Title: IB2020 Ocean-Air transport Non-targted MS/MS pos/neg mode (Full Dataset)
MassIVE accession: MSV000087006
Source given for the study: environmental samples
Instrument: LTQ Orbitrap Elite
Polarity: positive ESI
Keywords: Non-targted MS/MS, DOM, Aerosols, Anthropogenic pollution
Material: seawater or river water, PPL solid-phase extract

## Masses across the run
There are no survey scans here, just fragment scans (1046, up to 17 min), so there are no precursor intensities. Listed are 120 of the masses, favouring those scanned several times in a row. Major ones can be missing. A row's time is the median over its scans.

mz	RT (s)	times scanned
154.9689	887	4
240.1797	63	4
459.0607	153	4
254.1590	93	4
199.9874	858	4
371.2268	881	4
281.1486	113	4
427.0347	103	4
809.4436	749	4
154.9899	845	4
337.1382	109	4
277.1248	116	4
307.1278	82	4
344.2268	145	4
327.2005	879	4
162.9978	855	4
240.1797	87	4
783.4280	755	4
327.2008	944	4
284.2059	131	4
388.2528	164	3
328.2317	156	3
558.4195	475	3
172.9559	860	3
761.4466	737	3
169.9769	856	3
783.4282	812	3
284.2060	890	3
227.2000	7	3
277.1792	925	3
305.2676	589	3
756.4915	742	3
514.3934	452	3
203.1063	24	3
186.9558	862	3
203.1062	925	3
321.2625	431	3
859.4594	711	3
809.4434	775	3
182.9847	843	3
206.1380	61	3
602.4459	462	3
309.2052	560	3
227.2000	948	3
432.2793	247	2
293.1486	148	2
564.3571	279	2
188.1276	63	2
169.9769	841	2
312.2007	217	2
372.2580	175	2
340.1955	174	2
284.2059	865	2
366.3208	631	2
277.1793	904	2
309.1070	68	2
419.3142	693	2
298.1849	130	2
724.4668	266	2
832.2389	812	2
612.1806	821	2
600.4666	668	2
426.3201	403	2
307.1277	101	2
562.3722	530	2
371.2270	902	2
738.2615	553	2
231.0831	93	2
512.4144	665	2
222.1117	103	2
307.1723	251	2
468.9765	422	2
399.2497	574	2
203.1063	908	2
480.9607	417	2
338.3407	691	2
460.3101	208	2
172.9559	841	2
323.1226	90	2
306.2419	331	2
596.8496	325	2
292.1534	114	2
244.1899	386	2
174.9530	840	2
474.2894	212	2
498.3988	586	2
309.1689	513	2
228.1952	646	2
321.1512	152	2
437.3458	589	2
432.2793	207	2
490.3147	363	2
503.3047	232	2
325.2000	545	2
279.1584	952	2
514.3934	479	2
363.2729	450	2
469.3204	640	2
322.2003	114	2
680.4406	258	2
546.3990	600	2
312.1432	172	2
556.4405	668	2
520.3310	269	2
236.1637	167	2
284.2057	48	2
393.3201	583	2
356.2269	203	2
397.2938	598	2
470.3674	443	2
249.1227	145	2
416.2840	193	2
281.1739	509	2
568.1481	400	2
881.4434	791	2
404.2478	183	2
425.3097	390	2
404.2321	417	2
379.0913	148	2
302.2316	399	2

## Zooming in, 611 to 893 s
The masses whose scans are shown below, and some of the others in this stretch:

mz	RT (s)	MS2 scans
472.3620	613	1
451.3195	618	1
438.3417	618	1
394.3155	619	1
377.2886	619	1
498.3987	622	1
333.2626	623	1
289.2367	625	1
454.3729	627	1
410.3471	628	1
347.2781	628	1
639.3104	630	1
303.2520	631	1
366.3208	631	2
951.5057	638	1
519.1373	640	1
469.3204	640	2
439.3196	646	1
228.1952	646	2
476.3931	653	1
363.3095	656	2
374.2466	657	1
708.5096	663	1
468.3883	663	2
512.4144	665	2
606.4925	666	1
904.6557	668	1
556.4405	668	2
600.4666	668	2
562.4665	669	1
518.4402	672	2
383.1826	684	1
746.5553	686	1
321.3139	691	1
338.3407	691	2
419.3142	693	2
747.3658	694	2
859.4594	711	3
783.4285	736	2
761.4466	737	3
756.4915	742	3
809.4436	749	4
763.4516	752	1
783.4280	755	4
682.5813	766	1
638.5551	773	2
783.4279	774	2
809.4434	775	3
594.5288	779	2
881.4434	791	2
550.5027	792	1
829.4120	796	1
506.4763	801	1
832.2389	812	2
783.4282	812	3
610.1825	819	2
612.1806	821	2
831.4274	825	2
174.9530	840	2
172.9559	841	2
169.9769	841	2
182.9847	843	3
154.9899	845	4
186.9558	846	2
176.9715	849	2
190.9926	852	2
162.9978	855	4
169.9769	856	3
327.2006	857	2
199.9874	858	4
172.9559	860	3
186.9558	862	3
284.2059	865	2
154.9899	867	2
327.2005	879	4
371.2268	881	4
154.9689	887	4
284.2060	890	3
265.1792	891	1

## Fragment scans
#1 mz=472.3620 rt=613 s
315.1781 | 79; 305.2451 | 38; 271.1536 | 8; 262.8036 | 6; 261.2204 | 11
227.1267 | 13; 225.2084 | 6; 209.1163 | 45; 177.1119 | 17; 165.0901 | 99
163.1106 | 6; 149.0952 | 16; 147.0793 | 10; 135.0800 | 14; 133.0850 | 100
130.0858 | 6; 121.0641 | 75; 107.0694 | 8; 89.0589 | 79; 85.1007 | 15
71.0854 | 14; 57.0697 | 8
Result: Ion C26H50NO6+, likely [M+NH4]+ of C26H46O6; structure open. Estimated probability 0.96. Likely class: Benzene and substituted derivatives.
Assigned peaks:
57.0697 = C4H9+
71.0854 = C5H11+
85.1007 = C6H13+
107.0694 = C4H11O3+
121.0641 = C8H9O+
135.0800 = C9H11O+
147.0793 = C10H11O+
149.0952 = C10H13O+
163.1106 = C11H15O+
165.0901 = C10H13O2+
209.1163 = C12H17O3+
227.1267 = C12H19O4+
315.1781 = C16H27O6+
Chance of each structure for C26H46O6 [M+NH4]+:
0.07 CCCCCCCC(C)(C)c1ccc(OCCOCCOCCOCCOCCO)cc1 (in silico)
0.06 CCCCCCCCCCc1ccc(OCCOCCOCCOCCOCCO)cc1 (in silico)
0.87 something else

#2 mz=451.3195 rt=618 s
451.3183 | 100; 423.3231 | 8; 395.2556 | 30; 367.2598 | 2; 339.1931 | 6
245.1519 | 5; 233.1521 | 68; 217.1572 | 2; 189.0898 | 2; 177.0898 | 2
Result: Composition C30H43O3+; not identified further. Estimated probability 0.99.
Assigned peaks:
233.1521 = C15H21O2+
245.1519 = C16H21O2+
339.1931 = C22H27O3+
395.2556 = C26H35O3+ (C4H8 lost)
423.3231 = C29H43O2+ (CO lost)
451.3183 = C30H43O3+ (precursor)

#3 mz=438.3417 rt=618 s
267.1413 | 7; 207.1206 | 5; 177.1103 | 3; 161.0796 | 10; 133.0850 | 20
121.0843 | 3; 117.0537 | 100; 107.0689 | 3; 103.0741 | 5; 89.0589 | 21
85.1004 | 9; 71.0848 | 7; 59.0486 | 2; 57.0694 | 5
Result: Ion C22H48NO7+, likely [M+NH4]+ of C22H44O7; structure open. Estimated probability 0.96.
Assigned peaks:
57.0694 = C4H9+
71.0848 = C5H11+
85.1004 = C6H13+
89.0589 = C4H9O2+
103.0741 = C5H11O2+
117.0537 = C5H9O3+
133.0850 = C6H13O3+
161.0796 = C7H13O4+
207.1206 = C9H19O5+
267.1413 = C11H23O7+
Chance of each structure for C22H44O7 [M+NH4]+:
0.17 CCCCCCCCCCCOCCOCCOCCOCCOCC(=O)OC (in silico)
0.83 something else

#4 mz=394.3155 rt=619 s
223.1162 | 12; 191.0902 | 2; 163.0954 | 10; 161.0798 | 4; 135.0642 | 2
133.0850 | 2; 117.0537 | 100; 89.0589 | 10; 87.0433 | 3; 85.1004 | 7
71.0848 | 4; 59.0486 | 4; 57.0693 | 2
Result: Ion C20H44NO6+, likely [M+NH4]+ of C20H40O6; structure open. Estimated probability 0.96. Likely class: Carboxylic acids and derivatives.
Assigned peaks:
71.0848 = C5H11+
85.1004 = C6H13+
89.0589 = C4H9O2+
117.0537 = C5H9O3+
161.0798 = C7H13O4+
163.0954 = C7H15O4+
223.1162 = C9H19O6+
Chance of each structure for C20H40O6 [M+NH4]+:
0.12 CCCCCCCCCCCOCCOCCOCCOCC(=O)OC (in silico)
0.88 something else

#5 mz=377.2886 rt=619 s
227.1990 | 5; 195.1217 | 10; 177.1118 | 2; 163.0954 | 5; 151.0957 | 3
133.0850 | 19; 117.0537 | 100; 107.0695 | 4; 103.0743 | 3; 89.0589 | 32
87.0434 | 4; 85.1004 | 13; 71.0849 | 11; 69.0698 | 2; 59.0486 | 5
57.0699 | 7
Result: Appears at about the same time as scan 4, and the two masses fit one molecule, C20H40O6, as [M+NH4]+ there and [M+H]+ here. That would make the ion C20H41O6+.
Assigned peaks:
57.0699 = C4H9+
59.0486 = C3H7O+
71.0849 = C5H11+
85.1004 = C6H13+
87.0434 = C4H7O2+
89.0589 = C4H9O2+
107.0695 = C4H11O3+
117.0537 = C5H9O3+
133.0850 = C6H13O3+
163.0954 = C7H15O4+
195.1217 = C8H19O5+
227.1990 = C14H27O2+
Chance of each structure for C20H40O6 [M+H]+:
0.15 CCCCCCCCCCCOCCOCCOCCOCC(=O)OC (in silico)
0.85 something else

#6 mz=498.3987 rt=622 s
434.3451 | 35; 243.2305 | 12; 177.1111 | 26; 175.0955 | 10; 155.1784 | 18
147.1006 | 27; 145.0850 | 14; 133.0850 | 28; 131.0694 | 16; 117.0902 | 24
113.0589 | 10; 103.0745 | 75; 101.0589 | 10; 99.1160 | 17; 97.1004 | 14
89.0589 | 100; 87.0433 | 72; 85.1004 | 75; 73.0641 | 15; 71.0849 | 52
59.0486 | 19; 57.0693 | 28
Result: Composition C25H56NO8+; not identified further. Estimated probability 0.94. Likely class: Organooxygen compounds.
Assigned peaks:
57.0693 = C4H9+
59.0486 = C3H7O+
71.0849 = C5H11+
73.0641 = C4H9O+
85.1004 = C6H13+
87.0433 = C4H7O2+
89.0589 = C4H9O2+
97.1004 = C7H13+
99.1160 = C7H15+
101.0589 = C5H9O2+
103.0745 = C5H11O2+
113.0589 = C6H9O2+
117.0902 = C6H13O2+
131.0694 = C6H11O3+
133.0850 = C6H13O3+
145.0850 = C7H13O3+
147.1006 = C7H15O3+
155.1784 = C11H23+
175.0955 = C8H15O4+
177.1111 = C8H17O4+
243.2305 = C15H31O2+
434.3451 = C23H48NO6+

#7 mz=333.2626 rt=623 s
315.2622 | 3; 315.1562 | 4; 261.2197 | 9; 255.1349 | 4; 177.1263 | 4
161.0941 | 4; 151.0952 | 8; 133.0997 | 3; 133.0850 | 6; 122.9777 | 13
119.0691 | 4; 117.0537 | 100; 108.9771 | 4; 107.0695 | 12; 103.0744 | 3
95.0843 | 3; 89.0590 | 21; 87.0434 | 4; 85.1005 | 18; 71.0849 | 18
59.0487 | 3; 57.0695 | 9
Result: Ion C18H37O5+, likely [M+H]+ of C18H36O5; structure open. Estimated probability 0.87.
Assigned peaks:
57.0695 = C4H9+
71.0849 = C5H11+
85.1005 = C6H13+
87.0434 = C4H7O2+
107.0695 = C4H11O3+
117.0537 = C5H9O3+
119.0691 = C5H11O3+
151.0952 = C6H15O4+
261.2197 = C18H29O+

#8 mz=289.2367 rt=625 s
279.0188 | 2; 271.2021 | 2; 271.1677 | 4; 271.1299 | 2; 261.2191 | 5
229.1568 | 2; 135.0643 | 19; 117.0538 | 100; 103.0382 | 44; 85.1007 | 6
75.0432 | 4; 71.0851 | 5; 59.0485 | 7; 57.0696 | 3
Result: Ion C16H33O4+, likely [M+H]+ of C16H32O4; structure open. Estimated probability 0.94.
Assigned peaks:
59.0485 = C3H7O+
71.0851 = C5H11+
85.1007 = C6H13+
103.0382 = C4H7O3+
117.0538 = C5H9O3+
135.0643 = C5H11O4+

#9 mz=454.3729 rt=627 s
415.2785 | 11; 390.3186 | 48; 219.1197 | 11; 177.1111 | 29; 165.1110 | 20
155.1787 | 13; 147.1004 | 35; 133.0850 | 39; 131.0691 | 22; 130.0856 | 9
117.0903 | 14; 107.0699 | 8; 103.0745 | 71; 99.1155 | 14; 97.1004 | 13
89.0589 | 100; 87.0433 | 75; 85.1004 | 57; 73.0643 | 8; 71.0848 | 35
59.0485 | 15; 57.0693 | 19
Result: Composition C23H52NO7+; not identified further. Estimated probability 0.98.
Assigned peaks:
57.0693 = C4H9+
59.0485 = C3H7O+
71.0848 = C5H11+
73.0643 = C4H9O+
85.1004 = C6H13+
87.0433 = C4H7O2+
89.0589 = C4H9O2+
97.1004 = C7H13+
99.1155 = C7H15+
103.0745 = C5H11O2+
107.0699 = C4H11O3+
117.0903 = C6H13O2+
131.0691 = C6H11O3+
133.0850 = C6H13O3+
147.1004 = C7H15O3+
155.1787 = C11H23+
165.1110 = C7H17O4+
177.1111 = C8H17O4+
390.3186 = C21H44NO5+

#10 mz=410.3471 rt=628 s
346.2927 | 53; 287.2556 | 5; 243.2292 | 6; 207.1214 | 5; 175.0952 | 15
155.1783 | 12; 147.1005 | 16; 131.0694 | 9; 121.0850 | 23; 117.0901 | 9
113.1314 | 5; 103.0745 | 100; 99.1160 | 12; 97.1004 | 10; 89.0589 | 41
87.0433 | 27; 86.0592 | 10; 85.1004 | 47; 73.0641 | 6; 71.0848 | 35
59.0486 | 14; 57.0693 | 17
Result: Composition C21H48NO6+; not identified further. Estimated probability 0.91.
Assigned peaks:
57.0693 = C4H9+
59.0486 = C3H7O+
71.0848 = C5H11+
73.0641 = C4H9O+
85.1004 = C6H13+
87.0433 = C4H7O2+
97.1004 = C7H13+
99.1160 = C7H15+
103.0745 = C5H11O2+
113.1314 = C8H17+
117.0901 = C6H13O2+
121.0850 = C5H13O3+
131.0694 = C6H11O3+
147.1005 = C7H15O3+
155.1783 = C11H23+
175.0952 = C8H15O4+
207.1214 = C9H19O5+
346.2927 = C19H40NO4+

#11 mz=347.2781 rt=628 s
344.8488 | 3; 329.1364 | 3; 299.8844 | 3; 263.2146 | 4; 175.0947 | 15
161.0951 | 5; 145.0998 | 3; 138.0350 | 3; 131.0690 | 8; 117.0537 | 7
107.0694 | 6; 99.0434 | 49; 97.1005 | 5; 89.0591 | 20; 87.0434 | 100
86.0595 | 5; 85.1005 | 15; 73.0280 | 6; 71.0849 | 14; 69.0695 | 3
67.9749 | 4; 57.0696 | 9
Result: Ion C19H39O5+, likely [M+H]+ of C19H38O5; structure open. Estimated probability 0.91.
Assigned peaks:
57.0696 = C4H9+
71.0849 = C5H11+
73.0280 = C3H5O2+
85.1005 = C6H13+
87.0434 = C4H7O2+
97.1005 = C7H13+
99.0434 = C5H7O2+
107.0694 = C4H11O3+
117.0537 = C5H9O3+
131.0690 = C6H11O3+
161.0951 = C11H13O+
175.0947 = C8H15O4+

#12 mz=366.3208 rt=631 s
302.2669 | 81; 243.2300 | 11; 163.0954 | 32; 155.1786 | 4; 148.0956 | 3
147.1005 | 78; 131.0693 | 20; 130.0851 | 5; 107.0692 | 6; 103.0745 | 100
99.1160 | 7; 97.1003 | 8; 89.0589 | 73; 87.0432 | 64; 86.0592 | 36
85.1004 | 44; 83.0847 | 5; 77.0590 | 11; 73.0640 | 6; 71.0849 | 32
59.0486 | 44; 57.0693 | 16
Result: Composition C19H44NO5+; not identified further. Estimated probability 0.96. Likely class: Organooxygen compounds.
Assigned peaks:
57.0693 = C4H9+
59.0486 = C3H7O+
71.0849 = C5H11+
73.0640 = C4H9O+
77.0590 = C3H9O2+
83.0847 = C6H11+
85.1004 = C6H13+
87.0432 = C4H7O2+
97.1003 = C7H13+
99.1160 = C7H15+
103.0745 = C5H11O2+
107.0692 = C4H11O3+
131.0693 = C6H11O3+
147.1005 = C7H15O3+
163.0954 = C7H15O4+
302.2669 = C17H36NO3+

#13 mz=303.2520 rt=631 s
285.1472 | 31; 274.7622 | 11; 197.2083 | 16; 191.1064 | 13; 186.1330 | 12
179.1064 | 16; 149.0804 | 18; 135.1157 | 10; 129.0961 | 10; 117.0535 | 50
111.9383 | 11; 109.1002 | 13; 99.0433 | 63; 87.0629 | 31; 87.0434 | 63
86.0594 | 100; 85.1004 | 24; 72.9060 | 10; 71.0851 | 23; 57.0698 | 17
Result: Ion C17H35O4+, likely [M+H]+ of C17H34O4; structure open. A better scan would help confirm this. Estimated probability 0.91.
Assigned peaks:
57.0698 = C4H9+
71.0851 = C5H11+
85.1004 = C6H13+
87.0434 = C4H7O2+
99.0433 = C5H7O2+
109.1002 = C8H13+
117.0535 = C5H9O3+
135.1157 = C10H15+
149.0804 = C6H13O4+

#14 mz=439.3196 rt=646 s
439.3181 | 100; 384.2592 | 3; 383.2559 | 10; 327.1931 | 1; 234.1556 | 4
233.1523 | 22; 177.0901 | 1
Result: Ion C29H43O3+, likely [M+H]+ of C29H42O3; structure open. Estimated probability 0.99.
Assigned peaks:
177.0901 = C11H13O2+
233.1523 = C15H21O2+
383.2559 = C25H35O3+ (C4H8 lost)
439.3181 = C29H43O3+ (precursor)

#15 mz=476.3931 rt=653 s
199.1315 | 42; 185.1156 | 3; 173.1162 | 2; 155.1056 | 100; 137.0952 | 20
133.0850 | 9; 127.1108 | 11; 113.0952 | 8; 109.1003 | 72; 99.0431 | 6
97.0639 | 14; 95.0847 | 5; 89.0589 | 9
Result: Best ion formula, uncertain: C26H54NO6+. Another ion of the same compound would help confirm this. Estimated probability 0.63.
Assigned peaks:
95.0847 = C7H11+
97.0639 = C6H9O+
99.0431 = C5H7O2+
109.1003 = C8H13+
113.0952 = C7H13O+
127.1108 = C8H15O+
137.0952 = C9H13O+
155.1056 = C9H15O2+
199.1315 = C11H19O3+

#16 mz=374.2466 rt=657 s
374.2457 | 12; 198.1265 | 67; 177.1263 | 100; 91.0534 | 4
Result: Composition C26H32NO+; not identified further. Estimated probability 0.98. Likely class: Benzene and substituted derivatives.
Assigned peaks:
177.1263 = C12H17O+
198.1265 = C14H16N+
374.2457 = C26H32NO+ (precursor)

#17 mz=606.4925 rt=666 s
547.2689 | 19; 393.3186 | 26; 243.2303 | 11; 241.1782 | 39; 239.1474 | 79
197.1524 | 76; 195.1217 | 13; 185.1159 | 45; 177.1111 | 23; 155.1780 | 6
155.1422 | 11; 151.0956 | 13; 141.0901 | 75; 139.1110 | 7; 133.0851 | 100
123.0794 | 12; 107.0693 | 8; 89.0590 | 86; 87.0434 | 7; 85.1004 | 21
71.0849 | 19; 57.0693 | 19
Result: Tentative formulas, best first: C33H68NO8+, score 0.85. The first would be C33H64O8 as [M+NH4]+. Under C33H68NO8+: assigned product ions: 393.3186 C21H45O6+, 243.2303 C15H31O2+, 241.1782 C14H25O3+, 239.1474 C10H23O6+, 197.1524 C12H21O2+, 195.1217 C8H19O5+, 185.1159 C10H17O3+, 155.1780 C11H23+, 155.1422 C10H19O+, 151.0956 C6H15O4+, 141.0901 C8H13O2+, 139.1110 C9H15O+, 123.0794 C8H11O+, 107.0693 C4H11O3+, 87.0434 C4H7O2+, 85.1004 C6H13+, 71.0849 C5H11+, 57.0693 C4H9+. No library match.

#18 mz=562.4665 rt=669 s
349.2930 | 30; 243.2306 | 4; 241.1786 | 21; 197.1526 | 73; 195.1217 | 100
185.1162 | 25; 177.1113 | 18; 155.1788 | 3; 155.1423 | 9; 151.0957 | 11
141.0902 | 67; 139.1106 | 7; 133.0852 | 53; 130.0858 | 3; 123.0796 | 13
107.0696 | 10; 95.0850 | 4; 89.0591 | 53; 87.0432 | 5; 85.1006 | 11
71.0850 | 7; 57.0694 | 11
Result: Ion C31H64NO7+, likely [M+NH4]+ of C31H60O7; structure open. Estimated probability 0.97.
Assigned peaks:
57.0694 = C4H9+
71.0850 = C5H11+
85.1006 = C6H13+
87.0432 = C4H7O2+
95.0850 = C7H11+
107.0696 = C4H11O3+
123.0796 = C8H11O+
139.1106 = C9H15O+
141.0902 = C8H13O2+
151.0957 = C6H15O4+
155.1423 = C10H19O+
185.1162 = C10H17O3+
195.1217 = C8H19O5+
197.1526 = C12H21O2+
241.1786 = C14H25O3+
243.2306 = C15H31O2+
349.2930 = C19H41O5+

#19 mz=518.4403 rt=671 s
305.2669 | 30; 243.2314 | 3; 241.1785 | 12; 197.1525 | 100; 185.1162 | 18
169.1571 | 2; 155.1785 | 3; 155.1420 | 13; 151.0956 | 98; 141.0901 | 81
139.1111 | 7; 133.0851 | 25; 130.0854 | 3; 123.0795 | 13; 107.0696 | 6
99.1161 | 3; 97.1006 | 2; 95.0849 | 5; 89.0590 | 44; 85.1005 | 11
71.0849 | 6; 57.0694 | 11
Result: Ion C29H60NO6+, likely [M+NH4]+ of C29H56O6; structure open. Estimated probability 0.98.
Assigned peaks:
57.0694 = C4H9+
71.0849 = C5H11+
85.1005 = C6H13+
95.0849 = C7H11+
107.0696 = C4H11O3+
123.0795 = C8H11O+
139.1111 = C9H15O+
141.0901 = C8H13O2+
151.0956 = C6H15O4+
155.1420 = C10H19O+
185.1162 = C10H17O3+
197.1525 = C12H21O2+
241.1785 = C14H25O3+
305.2669 = C17H37O4+

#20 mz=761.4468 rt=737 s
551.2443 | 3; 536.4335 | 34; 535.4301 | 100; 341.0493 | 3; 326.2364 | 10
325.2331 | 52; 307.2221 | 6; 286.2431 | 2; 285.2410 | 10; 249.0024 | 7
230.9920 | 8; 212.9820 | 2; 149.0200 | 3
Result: A weak lead: SQDG 28:0, C37H70O12S, [M+Na]+. Estimated probability 0.69.
Assigned peaks:
230.9920 = C6H8NaO6S+
249.0024 = C6H10NaO7S+
285.2410 = C17H33O3+
307.2221 = C17H32NaO3+
325.2331 = C17H34NaO4+
535.4301 = C31H60NaO5+

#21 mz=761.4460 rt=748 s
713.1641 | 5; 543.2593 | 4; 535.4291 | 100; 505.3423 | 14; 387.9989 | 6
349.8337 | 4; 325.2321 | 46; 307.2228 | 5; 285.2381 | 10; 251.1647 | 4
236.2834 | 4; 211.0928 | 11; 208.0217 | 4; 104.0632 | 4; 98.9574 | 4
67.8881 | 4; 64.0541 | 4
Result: A weak lead: SQDG 28:0, C37H70O12S, [M+Na]+. Estimated probability 0.58.
Assigned peaks:
211.0928 = C9H16NaO4+
307.2228 = C17H32NaO3+
325.2321 = C17H34NaO4+
535.4291 = C31H60NaO5+

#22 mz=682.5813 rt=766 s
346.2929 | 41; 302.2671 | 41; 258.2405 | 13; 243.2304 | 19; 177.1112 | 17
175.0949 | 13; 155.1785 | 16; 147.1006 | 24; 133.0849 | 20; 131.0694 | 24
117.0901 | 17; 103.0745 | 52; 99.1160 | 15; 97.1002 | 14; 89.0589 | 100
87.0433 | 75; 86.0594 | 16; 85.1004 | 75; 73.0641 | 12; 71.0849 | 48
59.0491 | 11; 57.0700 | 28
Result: Low-mass fragments fit 155.1785 C11H23+, 147.1006 C7H15O3+, 133.0849 C6H13O3+, 131.0694 C6H11O3+, 117.0901 C6H13O2+, 103.0745 C5H11O2+, 99.1160 C7H15+, 97.1002 C7H13+, 89.0589 C4H9O2+, 87.0433 C4H7O2+, 86.0594 C4H8NO+, 85.1004 C6H13+, 73.0641 C4H9O+, 71.0849 C5H11+, 59.0491 C3H7O+, 57.0700 C4H9+. Possible markers: 133.0849 (polyethylene glycol unit), 89.0589 (polyethylene glycol unit). No confident formula. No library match.

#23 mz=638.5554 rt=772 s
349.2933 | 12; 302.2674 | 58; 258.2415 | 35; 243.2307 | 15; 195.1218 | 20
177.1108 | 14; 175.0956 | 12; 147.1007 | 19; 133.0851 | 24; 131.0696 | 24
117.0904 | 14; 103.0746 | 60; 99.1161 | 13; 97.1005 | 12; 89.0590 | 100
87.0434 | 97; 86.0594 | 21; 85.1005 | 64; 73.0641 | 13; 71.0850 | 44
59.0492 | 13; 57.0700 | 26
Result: Low-mass fragments fit 147.1007 C7H15O3+, 133.0851 C6H13O3+, 131.0696 C6H11O3+, 117.0904 C6H13O2+, 103.0746 C5H11O2+, 99.1161 C7H15+, 97.1005 C7H13+, 89.0590 C4H9O2+, 87.0434 C4H7O2+, 86.0594 C4H8NO+, 85.1005 C6H13+, 73.0641 C4H9O+, 71.0850 C5H11+, 59.0492 C3H7O+. Possible markers: 133.0851 (polyethylene glycol unit), 89.0590 (polyethylene glycol unit). No confident formula. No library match.

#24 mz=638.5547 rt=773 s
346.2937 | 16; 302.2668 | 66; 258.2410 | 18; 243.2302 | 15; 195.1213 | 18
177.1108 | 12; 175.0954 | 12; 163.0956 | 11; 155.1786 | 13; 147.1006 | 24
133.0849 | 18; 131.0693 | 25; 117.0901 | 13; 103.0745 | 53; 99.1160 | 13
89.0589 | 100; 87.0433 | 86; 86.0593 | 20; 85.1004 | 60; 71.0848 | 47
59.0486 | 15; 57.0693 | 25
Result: Low-mass fragments fit 163.0956 C7H15O4+, 155.1786 C11H23+, 147.1006 C7H15O3+, 133.0849 C6H13O3+, 131.0693 C6H11O3+, 117.0901 C6H13O2+, 103.0745 C5H11O2+, 99.1160 C7H15+, 89.0589 C4H9O2+, 87.0433 C4H7O2+, 86.0593 C4H8NO+, 85.1004 C6H13+, 71.0848 C5H11+, 59.0486 C3H7O+, 57.0693 C4H9+. Possible markers: 133.0849 (polyethylene glycol unit), 89.0589 (polyethylene glycol unit). No confident formula. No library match.

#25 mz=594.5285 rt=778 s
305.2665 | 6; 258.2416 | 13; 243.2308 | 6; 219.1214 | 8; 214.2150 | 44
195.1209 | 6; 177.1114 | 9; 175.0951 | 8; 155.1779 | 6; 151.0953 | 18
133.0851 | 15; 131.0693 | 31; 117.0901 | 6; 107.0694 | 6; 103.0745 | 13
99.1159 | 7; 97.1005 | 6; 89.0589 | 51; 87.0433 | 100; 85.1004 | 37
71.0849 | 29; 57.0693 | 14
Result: Low-mass fragments fit 155.1779 C11H23+, 151.0953 C6H15O4+, 133.0851 C6H13O3+, 131.0693 C6H11O3+, 117.0901 C6H13O2+, 107.0694 C4H11O3+, 103.0745 C5H11O2+, 99.1159 C7H15+, 97.1005 C7H13+, 89.0589 C4H9O2+, 87.0433 C4H7O2+, 85.1004 C6H13+, 71.0849 C5H11+, 57.0693 C4H9+. Possible markers: 133.0851 (polyethylene glycol unit), 89.0589 (polyethylene glycol unit). No confident formula. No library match.

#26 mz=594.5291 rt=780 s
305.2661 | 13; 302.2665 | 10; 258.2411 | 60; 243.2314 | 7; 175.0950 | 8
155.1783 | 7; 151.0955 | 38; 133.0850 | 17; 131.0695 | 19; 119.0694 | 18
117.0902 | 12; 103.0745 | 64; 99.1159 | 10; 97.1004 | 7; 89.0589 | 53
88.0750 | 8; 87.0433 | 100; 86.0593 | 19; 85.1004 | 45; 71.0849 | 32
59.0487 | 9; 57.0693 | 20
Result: Low-mass fragments fit 155.1783 C11H23+, 151.0955 C6H15O4+, 133.0850 C6H13O3+, 131.0695 C6H11O3+, 119.0694 C5H11O3+, 117.0902 C6H13O2+, 103.0745 C5H11O2+, 99.1159 C7H15+, 97.1004 C7H13+, 89.0589 C4H9O2+, 88.0750 C4H10NO+, 87.0433 C4H7O2+, 86.0593 C4H8NO+, 85.1004 C6H13+, 71.0849 C5H11+, 59.0487 C3H7O+, 57.0693 C4H9+. Possible markers: 133.0850 (polyethylene glycol unit), 89.0589 (polyethylene glycol unit). No confident formula. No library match.

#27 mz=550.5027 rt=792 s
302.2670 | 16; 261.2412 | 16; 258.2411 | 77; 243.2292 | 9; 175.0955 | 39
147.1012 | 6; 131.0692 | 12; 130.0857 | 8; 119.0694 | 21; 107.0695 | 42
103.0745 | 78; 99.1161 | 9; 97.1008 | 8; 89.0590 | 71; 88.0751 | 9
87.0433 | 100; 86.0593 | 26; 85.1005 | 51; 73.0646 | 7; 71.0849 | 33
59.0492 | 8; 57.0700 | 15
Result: Low-mass fragments fit 131.0692 C6H11O3+, 130.0857 C6H12NO2+, 119.0694 C5H11O3+, 107.0695 C4H11O3+, 103.0745 C5H11O2+, 99.1161 C7H15+, 97.1008 C7H13+, 89.0590 C4H9O2+, 88.0751 C4H10NO+, 87.0433 C4H7O2+, 86.0593 C4H8NO+, 85.1005 C6H13+, 73.0646 C4H9O+, 71.0849 C5H11+, 59.0492 C3H7O+. Possible markers: 89.0590 (polyethylene glycol unit). No confident formula. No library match.

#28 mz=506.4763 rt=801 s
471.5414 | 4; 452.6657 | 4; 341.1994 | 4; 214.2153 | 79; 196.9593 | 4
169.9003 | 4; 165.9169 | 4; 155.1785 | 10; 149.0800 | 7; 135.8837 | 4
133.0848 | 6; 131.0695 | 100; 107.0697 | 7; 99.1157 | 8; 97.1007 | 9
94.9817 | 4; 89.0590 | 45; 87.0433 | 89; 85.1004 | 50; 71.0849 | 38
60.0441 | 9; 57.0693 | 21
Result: Low-mass fragments fit 155.1785 C11H23+, 149.0800 C6H13O4+, 133.0848 C6H13O3+, 131.0695 C6H11O3+, 107.0697 C4H11O3+, 99.1157 C7H15+, 97.1007 C7H13+, 89.0590 C4H9O2+, 87.0433 C4H7O2+, 85.1004 C6H13+, 71.0849 C5H11+, 60.0441 C2H6NO+, 57.0693 C4H9+. Possible markers: 89.0590 (polyethylene glycol unit). No confident formula. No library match.

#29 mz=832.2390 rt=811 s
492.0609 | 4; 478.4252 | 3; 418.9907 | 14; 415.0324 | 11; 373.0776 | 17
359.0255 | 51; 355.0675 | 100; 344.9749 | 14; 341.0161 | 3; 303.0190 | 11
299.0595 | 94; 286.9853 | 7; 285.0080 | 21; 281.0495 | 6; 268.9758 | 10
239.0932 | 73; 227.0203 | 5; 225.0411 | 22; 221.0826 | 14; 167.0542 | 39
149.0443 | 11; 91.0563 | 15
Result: Reads as siloxane background ion. Estimated probability 0.95.

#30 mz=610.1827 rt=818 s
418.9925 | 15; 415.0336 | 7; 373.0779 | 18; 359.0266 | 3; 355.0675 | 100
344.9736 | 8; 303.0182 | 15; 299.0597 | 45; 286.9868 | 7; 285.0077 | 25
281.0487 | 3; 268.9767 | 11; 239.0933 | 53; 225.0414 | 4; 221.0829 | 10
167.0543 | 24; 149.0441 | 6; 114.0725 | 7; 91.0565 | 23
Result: Reads as siloxane background ion. Estimated probability 0.95.

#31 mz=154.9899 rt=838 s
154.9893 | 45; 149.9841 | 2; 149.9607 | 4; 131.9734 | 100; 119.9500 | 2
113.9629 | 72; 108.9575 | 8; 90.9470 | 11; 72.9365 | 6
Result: Reads as inorganic or metal-containing ion. Estimated probability 0.80.

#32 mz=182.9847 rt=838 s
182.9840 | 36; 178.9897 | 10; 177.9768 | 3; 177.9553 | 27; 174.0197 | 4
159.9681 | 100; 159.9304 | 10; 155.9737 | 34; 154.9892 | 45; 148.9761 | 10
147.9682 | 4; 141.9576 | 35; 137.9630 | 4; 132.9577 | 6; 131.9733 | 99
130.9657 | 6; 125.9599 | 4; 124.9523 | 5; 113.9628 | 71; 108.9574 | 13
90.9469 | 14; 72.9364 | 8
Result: Reads as inorganic or metal-containing ion. Estimated probability 0.80.

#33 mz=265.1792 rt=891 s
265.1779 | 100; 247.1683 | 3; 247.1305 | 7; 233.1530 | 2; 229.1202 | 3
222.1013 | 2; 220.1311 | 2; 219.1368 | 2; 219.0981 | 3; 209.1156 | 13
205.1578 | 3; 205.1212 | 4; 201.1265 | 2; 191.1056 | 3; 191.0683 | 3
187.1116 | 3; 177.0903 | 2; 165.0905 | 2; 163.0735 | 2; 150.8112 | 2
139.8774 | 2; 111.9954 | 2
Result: Composition C16H25O3+; not identified further. Estimated probability 0.92.
Assigned peaks:
163.0735 = C10H11O2+
165.0905 = C10H13O2+
177.0903 = C11H13O2+ (C5H12O lost)
191.1056 = C12H15O2+ (C4H10O lost)
201.1265 = C14H17O+
205.1212 = C13H17O2+ (C3H8O lost)
205.1578 = C14H21O+ (C2H4O2 lost)
209.1156 = C12H17O3+ (C4H8 lost)
219.1368 = C14H19O2+ (C2H6O lost)
247.1683 = C16H23O2+ (H2O lost)
265.1779 = C16H25O3+ (precursor)

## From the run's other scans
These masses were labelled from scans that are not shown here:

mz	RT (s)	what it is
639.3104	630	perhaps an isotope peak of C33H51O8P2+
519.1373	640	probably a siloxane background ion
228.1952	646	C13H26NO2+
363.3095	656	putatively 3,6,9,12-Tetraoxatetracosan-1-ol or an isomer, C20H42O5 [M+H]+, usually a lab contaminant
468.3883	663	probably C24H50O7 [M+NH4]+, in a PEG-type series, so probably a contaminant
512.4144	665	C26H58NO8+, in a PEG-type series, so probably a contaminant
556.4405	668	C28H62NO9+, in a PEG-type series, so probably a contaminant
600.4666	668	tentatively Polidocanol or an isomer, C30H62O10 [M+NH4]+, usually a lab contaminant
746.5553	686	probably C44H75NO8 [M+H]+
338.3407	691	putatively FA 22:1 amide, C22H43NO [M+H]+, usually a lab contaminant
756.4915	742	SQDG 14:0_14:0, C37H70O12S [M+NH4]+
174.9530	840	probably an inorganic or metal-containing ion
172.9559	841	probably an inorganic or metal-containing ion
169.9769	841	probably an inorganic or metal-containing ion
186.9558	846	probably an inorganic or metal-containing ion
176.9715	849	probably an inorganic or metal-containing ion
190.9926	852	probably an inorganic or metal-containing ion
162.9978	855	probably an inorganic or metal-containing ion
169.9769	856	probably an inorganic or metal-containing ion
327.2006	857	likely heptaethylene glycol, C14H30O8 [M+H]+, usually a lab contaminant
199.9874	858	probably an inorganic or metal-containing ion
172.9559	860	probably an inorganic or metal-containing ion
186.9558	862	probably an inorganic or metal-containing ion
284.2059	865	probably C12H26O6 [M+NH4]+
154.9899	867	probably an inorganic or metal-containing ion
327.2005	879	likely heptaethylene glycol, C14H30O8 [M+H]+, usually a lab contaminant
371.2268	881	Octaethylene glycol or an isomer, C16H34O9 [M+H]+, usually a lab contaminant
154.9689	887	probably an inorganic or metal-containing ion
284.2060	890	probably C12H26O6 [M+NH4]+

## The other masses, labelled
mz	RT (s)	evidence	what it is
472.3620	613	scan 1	probably C26H46O6 [M+NH4]+
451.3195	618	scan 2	C30H43O3+
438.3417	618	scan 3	probably C22H44O7 [M+NH4]+
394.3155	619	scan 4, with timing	probably [M+NH4]+ of the molecule that gives 377.2886 (C20H40O6)
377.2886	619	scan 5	probably C20H40O6 [M+H]+
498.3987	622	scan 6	C25H56NO8+, in a PEG-type series, so probably a contaminant
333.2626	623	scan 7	probably C18H36O5 [M+H]+
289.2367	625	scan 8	probably C16H32O4 [M+H]+
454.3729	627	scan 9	C23H52NO7+, in a PEG-type series, so probably a contaminant
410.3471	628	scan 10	C21H48NO6+, in a PEG-type series, so probably a contaminant
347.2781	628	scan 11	probably C19H38O5 [M+H]+
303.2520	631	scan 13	probably C17H34O4 [M+H]+
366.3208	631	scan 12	C19H44NO5+, in a PEG-type series, so probably a contaminant
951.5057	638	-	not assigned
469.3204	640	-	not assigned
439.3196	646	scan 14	probably C29H42O3 [M+H]+
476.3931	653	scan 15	tentatively C26H54NO6+
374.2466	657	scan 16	C26H32NO+
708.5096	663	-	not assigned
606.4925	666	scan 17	not assigned
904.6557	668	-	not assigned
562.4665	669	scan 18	probably C31H60O7 [M+NH4]+
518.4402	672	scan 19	probably C29H56O6 [M+NH4]+
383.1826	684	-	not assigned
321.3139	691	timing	probably [M+H-NH3]+ of the molecule that gives 338.3407 (putatively FA 22:1 amide), usually a lab contaminant
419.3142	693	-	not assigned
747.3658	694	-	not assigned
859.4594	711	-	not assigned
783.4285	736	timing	probably [M+2Na-H]+ of the molecule that gives 761.4466 (tentatively SQDG 28:0)
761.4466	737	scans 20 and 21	tentatively SQDG 28:0, C37H70O12S [M+Na]+
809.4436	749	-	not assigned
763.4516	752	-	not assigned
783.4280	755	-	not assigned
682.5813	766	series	probably an ethoxylated polymer, in a series with steps of C2H4O
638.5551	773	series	probably an ethoxylated polymer, in a series with steps of C2H4O
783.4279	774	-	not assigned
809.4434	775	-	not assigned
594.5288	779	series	probably an ethoxylated polymer, in a series with steps of C2H4O
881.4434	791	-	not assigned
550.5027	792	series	probably an ethoxylated polymer, in a series with steps of C2H4O
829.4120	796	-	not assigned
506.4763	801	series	probably an ethoxylated polymer, in a series with steps of C2H4O
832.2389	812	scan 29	probably a siloxane background ion
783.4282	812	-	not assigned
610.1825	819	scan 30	probably a siloxane background ion
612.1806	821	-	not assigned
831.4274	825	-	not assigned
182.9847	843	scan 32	probably an inorganic or metal-containing ion
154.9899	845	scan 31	probably an inorganic or metal-containing ion
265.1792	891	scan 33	C16H25O3+

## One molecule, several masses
- At 619 s, 2 masses probably come from one molecule, C20H40O6: 377.2886 [M+H]+ and 394.3155 [M+NH4]+.
- At 691 s, 2 masses probably come from one molecule, putatively FA 22:1 amide (C22H43NO), usually a lab contaminant: 338.3407 [M+H]+ and 321.3139 [M+H-NH3]+.
- At 737 s, 2 masses probably come from one molecule, tentatively SQDG 28:0 (C37H70O12S): 761.4466 [M+Na]+ and 783.4285 [M+2Na-H]+.